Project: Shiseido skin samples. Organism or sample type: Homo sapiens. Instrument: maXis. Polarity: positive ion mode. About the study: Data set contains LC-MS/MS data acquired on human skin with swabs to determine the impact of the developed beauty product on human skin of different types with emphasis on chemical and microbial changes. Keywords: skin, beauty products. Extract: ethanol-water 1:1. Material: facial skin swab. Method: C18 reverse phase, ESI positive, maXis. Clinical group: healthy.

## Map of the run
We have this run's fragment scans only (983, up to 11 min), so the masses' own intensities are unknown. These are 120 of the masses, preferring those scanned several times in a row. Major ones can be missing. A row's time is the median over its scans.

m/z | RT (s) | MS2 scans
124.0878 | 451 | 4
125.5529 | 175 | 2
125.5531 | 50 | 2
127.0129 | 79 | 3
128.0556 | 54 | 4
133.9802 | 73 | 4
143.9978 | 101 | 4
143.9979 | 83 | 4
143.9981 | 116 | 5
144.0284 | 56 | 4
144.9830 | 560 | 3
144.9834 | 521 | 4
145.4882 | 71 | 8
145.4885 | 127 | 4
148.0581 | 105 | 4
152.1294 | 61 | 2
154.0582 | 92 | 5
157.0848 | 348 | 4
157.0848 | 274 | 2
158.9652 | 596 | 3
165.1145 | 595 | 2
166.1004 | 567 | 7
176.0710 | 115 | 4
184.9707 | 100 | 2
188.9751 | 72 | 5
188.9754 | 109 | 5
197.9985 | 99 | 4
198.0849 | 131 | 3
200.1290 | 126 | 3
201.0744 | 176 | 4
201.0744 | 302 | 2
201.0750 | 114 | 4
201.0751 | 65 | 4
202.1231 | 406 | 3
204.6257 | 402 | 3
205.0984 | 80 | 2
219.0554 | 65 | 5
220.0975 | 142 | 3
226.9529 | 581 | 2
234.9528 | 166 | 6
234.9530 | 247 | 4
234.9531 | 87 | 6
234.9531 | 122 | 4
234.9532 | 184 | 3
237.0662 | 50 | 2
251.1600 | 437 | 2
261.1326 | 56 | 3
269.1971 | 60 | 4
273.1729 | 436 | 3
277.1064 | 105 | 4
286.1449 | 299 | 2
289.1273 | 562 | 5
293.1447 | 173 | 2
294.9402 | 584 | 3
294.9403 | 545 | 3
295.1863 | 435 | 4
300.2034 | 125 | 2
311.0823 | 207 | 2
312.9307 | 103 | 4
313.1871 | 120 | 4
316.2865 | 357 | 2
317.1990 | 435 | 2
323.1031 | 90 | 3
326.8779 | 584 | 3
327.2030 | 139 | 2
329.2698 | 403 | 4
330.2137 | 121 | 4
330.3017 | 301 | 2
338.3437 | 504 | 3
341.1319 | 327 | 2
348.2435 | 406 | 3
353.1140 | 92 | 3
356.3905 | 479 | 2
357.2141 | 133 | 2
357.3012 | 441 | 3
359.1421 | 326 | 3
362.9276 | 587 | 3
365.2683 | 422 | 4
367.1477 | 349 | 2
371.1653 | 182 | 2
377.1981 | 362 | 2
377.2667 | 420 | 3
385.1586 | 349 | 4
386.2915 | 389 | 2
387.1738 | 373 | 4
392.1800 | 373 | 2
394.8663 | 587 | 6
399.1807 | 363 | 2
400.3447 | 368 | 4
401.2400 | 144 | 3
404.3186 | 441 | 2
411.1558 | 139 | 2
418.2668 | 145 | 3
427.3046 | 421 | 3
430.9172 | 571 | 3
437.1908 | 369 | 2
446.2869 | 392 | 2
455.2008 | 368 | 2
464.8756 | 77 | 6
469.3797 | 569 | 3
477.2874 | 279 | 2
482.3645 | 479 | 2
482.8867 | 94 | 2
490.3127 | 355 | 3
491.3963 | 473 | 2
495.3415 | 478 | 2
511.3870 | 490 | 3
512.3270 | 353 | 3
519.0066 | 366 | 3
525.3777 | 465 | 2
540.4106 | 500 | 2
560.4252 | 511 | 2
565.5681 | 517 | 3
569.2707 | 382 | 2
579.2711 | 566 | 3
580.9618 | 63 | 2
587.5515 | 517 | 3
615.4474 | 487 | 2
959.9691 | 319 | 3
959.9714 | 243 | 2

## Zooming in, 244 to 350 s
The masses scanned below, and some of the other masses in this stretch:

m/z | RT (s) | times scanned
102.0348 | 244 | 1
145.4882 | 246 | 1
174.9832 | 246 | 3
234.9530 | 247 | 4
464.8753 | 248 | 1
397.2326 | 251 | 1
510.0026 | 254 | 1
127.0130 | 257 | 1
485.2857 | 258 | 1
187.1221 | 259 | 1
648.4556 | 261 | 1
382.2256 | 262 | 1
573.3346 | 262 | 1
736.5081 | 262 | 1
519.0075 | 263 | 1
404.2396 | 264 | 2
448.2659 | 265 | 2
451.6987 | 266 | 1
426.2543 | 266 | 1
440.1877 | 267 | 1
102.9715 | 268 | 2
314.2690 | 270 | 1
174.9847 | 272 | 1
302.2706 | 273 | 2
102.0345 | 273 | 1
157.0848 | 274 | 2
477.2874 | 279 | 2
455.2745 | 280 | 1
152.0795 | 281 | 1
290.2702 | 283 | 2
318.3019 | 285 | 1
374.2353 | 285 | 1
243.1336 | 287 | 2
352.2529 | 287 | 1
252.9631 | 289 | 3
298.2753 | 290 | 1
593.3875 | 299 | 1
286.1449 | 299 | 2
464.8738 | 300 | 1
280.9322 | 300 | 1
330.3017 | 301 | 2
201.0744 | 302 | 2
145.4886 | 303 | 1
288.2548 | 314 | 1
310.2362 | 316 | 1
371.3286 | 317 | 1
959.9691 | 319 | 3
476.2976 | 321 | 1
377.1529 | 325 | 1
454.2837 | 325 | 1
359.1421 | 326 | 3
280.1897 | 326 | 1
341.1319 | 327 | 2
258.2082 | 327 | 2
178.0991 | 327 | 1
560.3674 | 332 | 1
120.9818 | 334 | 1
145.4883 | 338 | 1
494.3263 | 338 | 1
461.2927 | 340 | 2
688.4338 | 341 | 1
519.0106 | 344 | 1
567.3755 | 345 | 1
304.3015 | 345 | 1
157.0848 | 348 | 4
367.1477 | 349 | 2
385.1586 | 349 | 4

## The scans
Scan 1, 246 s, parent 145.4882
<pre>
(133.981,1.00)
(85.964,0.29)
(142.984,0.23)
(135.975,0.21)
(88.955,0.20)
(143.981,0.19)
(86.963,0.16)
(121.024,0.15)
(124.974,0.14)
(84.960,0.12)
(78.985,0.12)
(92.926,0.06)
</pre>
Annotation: Reads as inorganic or metal-containing ion. A better scan would help confirm this.

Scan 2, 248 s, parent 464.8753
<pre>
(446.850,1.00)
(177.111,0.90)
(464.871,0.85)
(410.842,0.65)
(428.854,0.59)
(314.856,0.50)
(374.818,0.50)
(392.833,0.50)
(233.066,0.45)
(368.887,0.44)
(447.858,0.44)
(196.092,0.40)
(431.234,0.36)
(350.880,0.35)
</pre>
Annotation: Precursor loses 2 H2O to 428.854, 3 H2O to 410.842. No formula scored well. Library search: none.

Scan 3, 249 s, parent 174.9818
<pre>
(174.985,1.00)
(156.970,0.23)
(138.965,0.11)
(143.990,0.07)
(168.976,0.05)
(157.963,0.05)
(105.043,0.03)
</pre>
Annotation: Reads as inorganic or metal-containing ion. A better scan would help confirm this.

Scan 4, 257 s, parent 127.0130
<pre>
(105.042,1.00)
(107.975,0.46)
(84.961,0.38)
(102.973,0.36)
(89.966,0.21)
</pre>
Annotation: Reads as inorganic or metal-containing ion. A better scan would help confirm this.

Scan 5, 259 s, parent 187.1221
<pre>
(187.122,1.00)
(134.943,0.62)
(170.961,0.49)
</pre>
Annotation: Ion formula C10H16N2Na+; adduct and structure open. This ion alone may not settle the call.

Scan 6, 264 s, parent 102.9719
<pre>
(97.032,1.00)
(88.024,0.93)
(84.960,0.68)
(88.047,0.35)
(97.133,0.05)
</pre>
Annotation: Reads as inorganic or metal-containing ion. A better scan would help confirm this.

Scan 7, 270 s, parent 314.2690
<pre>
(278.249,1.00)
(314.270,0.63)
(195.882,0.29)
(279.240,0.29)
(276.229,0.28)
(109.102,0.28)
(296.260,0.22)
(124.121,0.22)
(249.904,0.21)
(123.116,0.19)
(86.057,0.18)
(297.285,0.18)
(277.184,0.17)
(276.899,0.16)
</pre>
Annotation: Ion formula C18H36NO3+; adduct and structure open.

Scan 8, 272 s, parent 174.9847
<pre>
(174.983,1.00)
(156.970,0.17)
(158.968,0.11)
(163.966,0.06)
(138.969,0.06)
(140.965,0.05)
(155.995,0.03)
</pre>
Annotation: Reads as inorganic or metal-containing ion. A better scan would help confirm this.

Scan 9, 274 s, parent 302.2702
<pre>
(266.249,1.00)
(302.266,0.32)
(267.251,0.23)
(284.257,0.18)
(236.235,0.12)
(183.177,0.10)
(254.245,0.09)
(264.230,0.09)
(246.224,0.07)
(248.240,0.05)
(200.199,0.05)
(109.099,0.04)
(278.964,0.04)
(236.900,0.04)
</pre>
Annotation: C17H36NO3+; most likely C17H35NO3 as [M+H]+. No structure assigned. A better scan would help confirm this.
Peak formulas, by exact mass: m/z 248.240 C17H30N+ (3 H2O lost); m/z 266.249 C17H32NO+ (2 H2O lost); m/z 284.257 C17H34NO2+ (H2O lost); m/z 302.266 C17H36NO3+ (precursor)

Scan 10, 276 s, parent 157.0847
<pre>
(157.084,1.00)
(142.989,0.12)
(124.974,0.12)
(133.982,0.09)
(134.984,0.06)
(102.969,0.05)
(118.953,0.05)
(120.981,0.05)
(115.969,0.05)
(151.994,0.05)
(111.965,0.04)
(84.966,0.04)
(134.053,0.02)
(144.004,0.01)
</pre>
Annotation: Reads as inorganic or metal-containing ion. A better scan would help confirm this.

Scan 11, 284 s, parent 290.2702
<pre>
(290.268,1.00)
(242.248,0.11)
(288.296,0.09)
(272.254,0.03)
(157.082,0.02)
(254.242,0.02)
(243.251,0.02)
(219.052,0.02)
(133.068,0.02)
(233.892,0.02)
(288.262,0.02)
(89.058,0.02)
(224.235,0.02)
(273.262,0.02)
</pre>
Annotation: Ion formula probably C16H36NO3+. A better scan would help confirm this.

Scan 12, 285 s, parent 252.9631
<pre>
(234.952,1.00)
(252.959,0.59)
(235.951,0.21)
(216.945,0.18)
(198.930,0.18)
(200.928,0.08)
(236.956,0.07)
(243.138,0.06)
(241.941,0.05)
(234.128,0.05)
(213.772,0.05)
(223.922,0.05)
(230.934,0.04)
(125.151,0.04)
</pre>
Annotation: Reads as inorganic or metal-containing ion.

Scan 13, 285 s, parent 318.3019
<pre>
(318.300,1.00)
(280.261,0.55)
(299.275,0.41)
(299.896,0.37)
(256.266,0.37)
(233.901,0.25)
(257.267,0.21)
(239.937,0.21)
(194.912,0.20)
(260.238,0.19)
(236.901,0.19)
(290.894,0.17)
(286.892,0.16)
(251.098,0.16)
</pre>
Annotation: Ion formula probably C18H40NO3+. Much of the strong signal is not assigned to this ion.

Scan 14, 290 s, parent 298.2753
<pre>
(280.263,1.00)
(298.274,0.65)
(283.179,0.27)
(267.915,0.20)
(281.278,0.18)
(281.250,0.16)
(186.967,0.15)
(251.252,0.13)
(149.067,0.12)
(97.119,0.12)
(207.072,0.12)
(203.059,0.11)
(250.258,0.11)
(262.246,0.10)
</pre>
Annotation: Ion formula C18H36NO2+; adduct and structure open.

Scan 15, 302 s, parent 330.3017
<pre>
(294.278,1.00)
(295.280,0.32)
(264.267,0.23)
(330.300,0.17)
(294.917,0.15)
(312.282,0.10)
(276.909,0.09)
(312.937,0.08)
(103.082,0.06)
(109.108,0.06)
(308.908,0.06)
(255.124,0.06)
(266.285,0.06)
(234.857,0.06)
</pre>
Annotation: Ion formula probably C19H40NO3+.
Peak formulas, by exact mass: m/z 264.267 C18H34N+; m/z 266.285 C18H36N+ (CH2O2 + H2O lost); m/z 294.278 C19H36NO+ (2 H2O lost); m/z 330.300 C19H40NO3+ (precursor)

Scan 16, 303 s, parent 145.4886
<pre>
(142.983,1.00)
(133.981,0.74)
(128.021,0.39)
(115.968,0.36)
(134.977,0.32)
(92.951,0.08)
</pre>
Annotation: Reads as inorganic or metal-containing ion.

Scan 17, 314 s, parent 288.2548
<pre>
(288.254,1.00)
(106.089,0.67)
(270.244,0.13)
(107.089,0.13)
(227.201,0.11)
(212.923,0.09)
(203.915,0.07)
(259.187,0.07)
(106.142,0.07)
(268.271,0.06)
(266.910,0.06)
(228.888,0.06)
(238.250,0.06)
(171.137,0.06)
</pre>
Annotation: Ion formula probably C16H34NO3+.

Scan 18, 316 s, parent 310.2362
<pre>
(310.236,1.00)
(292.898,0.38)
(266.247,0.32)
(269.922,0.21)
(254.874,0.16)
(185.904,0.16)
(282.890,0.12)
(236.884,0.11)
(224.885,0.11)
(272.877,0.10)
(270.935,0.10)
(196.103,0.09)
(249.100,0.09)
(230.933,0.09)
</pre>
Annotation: Ion formula C16H33NNaO3+; adduct and structure open. This ion alone may not settle the call.

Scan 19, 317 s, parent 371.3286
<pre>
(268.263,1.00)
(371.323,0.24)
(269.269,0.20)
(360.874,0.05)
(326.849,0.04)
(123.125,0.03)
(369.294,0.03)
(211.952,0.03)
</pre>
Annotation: Ion formula C21H43N2O3+; adduct and structure open. A better scan would help confirm this.
Peak formulas, by exact mass: m/z 268.263 C17H34NO+ (C4H9NO2 lost); m/z 371.323 C21H43N2O3+ (precursor)

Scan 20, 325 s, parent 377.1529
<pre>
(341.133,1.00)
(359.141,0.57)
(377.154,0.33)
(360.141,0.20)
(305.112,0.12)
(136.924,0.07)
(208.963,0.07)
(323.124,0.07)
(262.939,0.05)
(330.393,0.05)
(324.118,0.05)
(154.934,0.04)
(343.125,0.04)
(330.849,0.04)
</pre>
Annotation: Ion formula probably C22H21N2O4+. A better scan would help confirm this.
Candidates for C22H20N2O4 [M+H]+, with the chance of each: 24% 2,5-bis(4-methylanilino)terephthalic acid, Cc1ccc(Nc2cc(C(=O)O)c(Nc3ccc(C)cc3)cc2C(=O)O)cc1; 6% 2,5-bis(2-methylanilino)terephthalic acid, Cc1ccccc1Nc1cc(C(=O)O)c(Nc2ccccc2C)cc1C(=O)O; 70% something else
Peak formulas, by exact mass: m/z 341.133 C22H17N2O2+ (2 H2O lost); m/z 359.141 C22H19N2O3+ (H2O lost); m/z 377.154 C22H21N2O4+ (precursor)

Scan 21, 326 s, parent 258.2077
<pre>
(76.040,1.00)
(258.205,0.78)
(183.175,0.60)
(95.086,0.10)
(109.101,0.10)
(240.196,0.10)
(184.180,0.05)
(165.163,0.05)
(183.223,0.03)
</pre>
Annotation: [M+H]+ of C14H27NO3; probably N-Lauroylglycine, CCCCCCCCCCCC(=O)NCC(=O)O or a near isomer.
Peak formulas, by exact mass: m/z 76.040 C2H6NO2+ (C12H22O lost); m/z 95.086 C7H11+ (C7H17NO3 lost); m/z 109.101 C8H13+ (C6H15NO3 lost); m/z 165.163 C12H21+ (C2H7NO3 lost); m/z 183.175 C12H23O+ (C2H5NO2 lost); m/z 240.196 C14H26NO2+ (H2O lost); m/z 258.205 C14H28NO3+ (precursor)

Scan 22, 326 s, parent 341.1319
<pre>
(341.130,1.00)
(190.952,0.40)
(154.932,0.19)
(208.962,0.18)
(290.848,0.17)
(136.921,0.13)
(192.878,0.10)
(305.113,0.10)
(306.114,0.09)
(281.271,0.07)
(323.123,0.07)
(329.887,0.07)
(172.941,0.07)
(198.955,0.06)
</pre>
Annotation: Precursor loses H2O to 323.123, 2 H2O to 305.113. No formula scored well. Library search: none.

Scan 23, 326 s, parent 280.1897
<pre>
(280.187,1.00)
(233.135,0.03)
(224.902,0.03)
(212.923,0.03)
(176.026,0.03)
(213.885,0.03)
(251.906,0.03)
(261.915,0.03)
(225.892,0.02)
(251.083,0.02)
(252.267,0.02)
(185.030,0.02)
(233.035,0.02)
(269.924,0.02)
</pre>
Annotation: Appears at about the same time as scan 21, and the two masses fit one molecule, C14H27NO3, as [M+H]+ there and [M+Na]+ here. That would make the ion C14H27NNaO3+.

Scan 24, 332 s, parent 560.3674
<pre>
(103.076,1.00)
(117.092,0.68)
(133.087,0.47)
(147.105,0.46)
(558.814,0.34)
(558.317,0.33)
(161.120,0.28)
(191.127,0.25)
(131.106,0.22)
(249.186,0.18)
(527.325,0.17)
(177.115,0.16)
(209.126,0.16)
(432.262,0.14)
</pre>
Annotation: Ion formula probably C25H54NO12+.
Candidates for C25H53NO12 [M+H]+, with the chance of each: 43% COCCOCCOCCOCCOCCOCCOCCOCCOCCOCCOCCOCCN; 57% something else
Peak formulas, by exact mass: m/z 103.076 C5H11O2+; m/z 117.092 C6H13O2+; m/z 131.106 C7H15O2+; m/z 133.087 C6H13O3+; m/z 191.127 C9H19O4+; m/z 249.186 C16H25O2+

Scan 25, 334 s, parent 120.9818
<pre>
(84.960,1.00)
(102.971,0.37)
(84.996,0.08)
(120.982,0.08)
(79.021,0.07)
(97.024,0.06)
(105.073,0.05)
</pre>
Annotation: Reads as inorganic or metal-containing ion. A better scan would help confirm this.

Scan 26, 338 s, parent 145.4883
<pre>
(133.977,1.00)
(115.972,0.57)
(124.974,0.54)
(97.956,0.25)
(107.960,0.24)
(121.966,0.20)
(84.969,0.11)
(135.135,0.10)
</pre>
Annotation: Reads as inorganic or metal-containing ion. A better scan would help confirm this.

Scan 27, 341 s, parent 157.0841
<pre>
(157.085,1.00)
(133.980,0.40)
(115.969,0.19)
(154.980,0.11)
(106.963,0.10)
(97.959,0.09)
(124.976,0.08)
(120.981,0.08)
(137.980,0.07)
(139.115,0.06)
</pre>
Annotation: Reads as inorganic or metal-containing ion. A better scan would help confirm this.

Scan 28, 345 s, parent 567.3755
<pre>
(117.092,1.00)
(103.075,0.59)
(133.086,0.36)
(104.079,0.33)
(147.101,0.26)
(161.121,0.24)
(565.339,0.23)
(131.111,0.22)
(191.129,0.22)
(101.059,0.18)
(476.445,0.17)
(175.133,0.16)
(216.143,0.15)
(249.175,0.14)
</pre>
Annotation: No formula scored well. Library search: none.

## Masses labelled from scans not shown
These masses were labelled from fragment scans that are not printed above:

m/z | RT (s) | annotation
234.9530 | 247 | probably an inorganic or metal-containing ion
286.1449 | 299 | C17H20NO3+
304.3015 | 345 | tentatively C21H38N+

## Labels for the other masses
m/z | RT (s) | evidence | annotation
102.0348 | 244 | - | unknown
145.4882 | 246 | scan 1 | probably an inorganic or metal-containing ion
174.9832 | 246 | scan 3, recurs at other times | probably an inorganic or metal-containing ion (perhaps background, or a peak's tail)
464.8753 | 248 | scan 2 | unknown
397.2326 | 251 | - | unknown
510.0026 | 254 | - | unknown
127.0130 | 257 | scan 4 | probably an inorganic or metal-containing ion
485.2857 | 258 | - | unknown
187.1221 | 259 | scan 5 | probably C10H16N2Na+
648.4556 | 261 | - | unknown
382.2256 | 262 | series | probably a PEG-type polymer or detergent, in a series 44.026 Da apart in neutral mass
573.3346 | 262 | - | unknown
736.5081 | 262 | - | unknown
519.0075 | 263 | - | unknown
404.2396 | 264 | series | probably a PEG-type polymer or detergent, in a series 44.026 Da apart in neutral mass
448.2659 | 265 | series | probably a PEG-type polymer or detergent, in a series 44.026 Da apart in neutral mass
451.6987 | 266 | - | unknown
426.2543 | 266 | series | probably a PEG-type polymer or detergent, in a series 44.026 Da apart in neutral mass
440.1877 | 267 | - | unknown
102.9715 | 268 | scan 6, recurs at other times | probably an inorganic or metal-containing ion (perhaps background, or a peak's tail)
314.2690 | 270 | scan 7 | probably C18H36NO3+
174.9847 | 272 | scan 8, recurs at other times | probably an inorganic or metal-containing ion (perhaps background, or a peak's tail)
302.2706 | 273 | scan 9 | probably C17H35NO3 [M+H]+
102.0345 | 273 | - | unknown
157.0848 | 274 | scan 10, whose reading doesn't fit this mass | unknown
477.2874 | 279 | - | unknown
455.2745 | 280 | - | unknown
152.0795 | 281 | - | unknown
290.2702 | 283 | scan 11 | tentatively C16H36NO3+
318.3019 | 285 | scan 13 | tentatively C18H40NO3+ (the spectrum may be mixed)
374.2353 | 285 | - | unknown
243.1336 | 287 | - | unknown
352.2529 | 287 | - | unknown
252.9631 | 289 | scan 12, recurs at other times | probably an inorganic or metal-containing ion (perhaps background, or a peak's tail)
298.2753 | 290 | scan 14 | probably C18H36NO2+
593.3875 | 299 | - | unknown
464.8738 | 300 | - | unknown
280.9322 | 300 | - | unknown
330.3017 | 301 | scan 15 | tentatively C19H40NO3+
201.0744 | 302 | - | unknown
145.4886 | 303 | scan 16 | probably an inorganic or metal-containing ion
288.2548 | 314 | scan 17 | tentatively C16H34NO3+
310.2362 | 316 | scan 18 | probably C16H33NNaO3+
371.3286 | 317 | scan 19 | probably C21H43N2O3+
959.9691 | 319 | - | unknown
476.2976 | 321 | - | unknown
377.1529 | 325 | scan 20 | tentatively C22H21N2O4+
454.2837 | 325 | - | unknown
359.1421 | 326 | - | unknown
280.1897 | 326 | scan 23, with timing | probably [M+Na]+ of the molecule that gives 258.2082 (likely N-Lauroylglycine or an isomer)
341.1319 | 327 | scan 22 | unknown
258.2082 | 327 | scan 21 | likely N-Lauroylglycine or an isomer, C14H27NO3 [M+H]+
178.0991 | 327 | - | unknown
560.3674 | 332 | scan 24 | tentatively C25H54NO12+
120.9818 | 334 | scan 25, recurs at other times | probably an inorganic or metal-containing ion (perhaps background, or a peak's tail)
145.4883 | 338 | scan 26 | probably an inorganic or metal-containing ion
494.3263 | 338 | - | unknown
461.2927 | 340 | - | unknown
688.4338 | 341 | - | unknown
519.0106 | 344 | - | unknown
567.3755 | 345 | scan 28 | unknown
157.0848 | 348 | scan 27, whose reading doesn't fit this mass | unknown
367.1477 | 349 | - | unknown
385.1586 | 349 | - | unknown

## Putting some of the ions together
- At 327 s, 2 masses probably come from one molecule, likely N-Lauroylglycine or an isomer (C14H27NO3): 258.2082 [M+H]+ and 280.1897 [M+Na]+.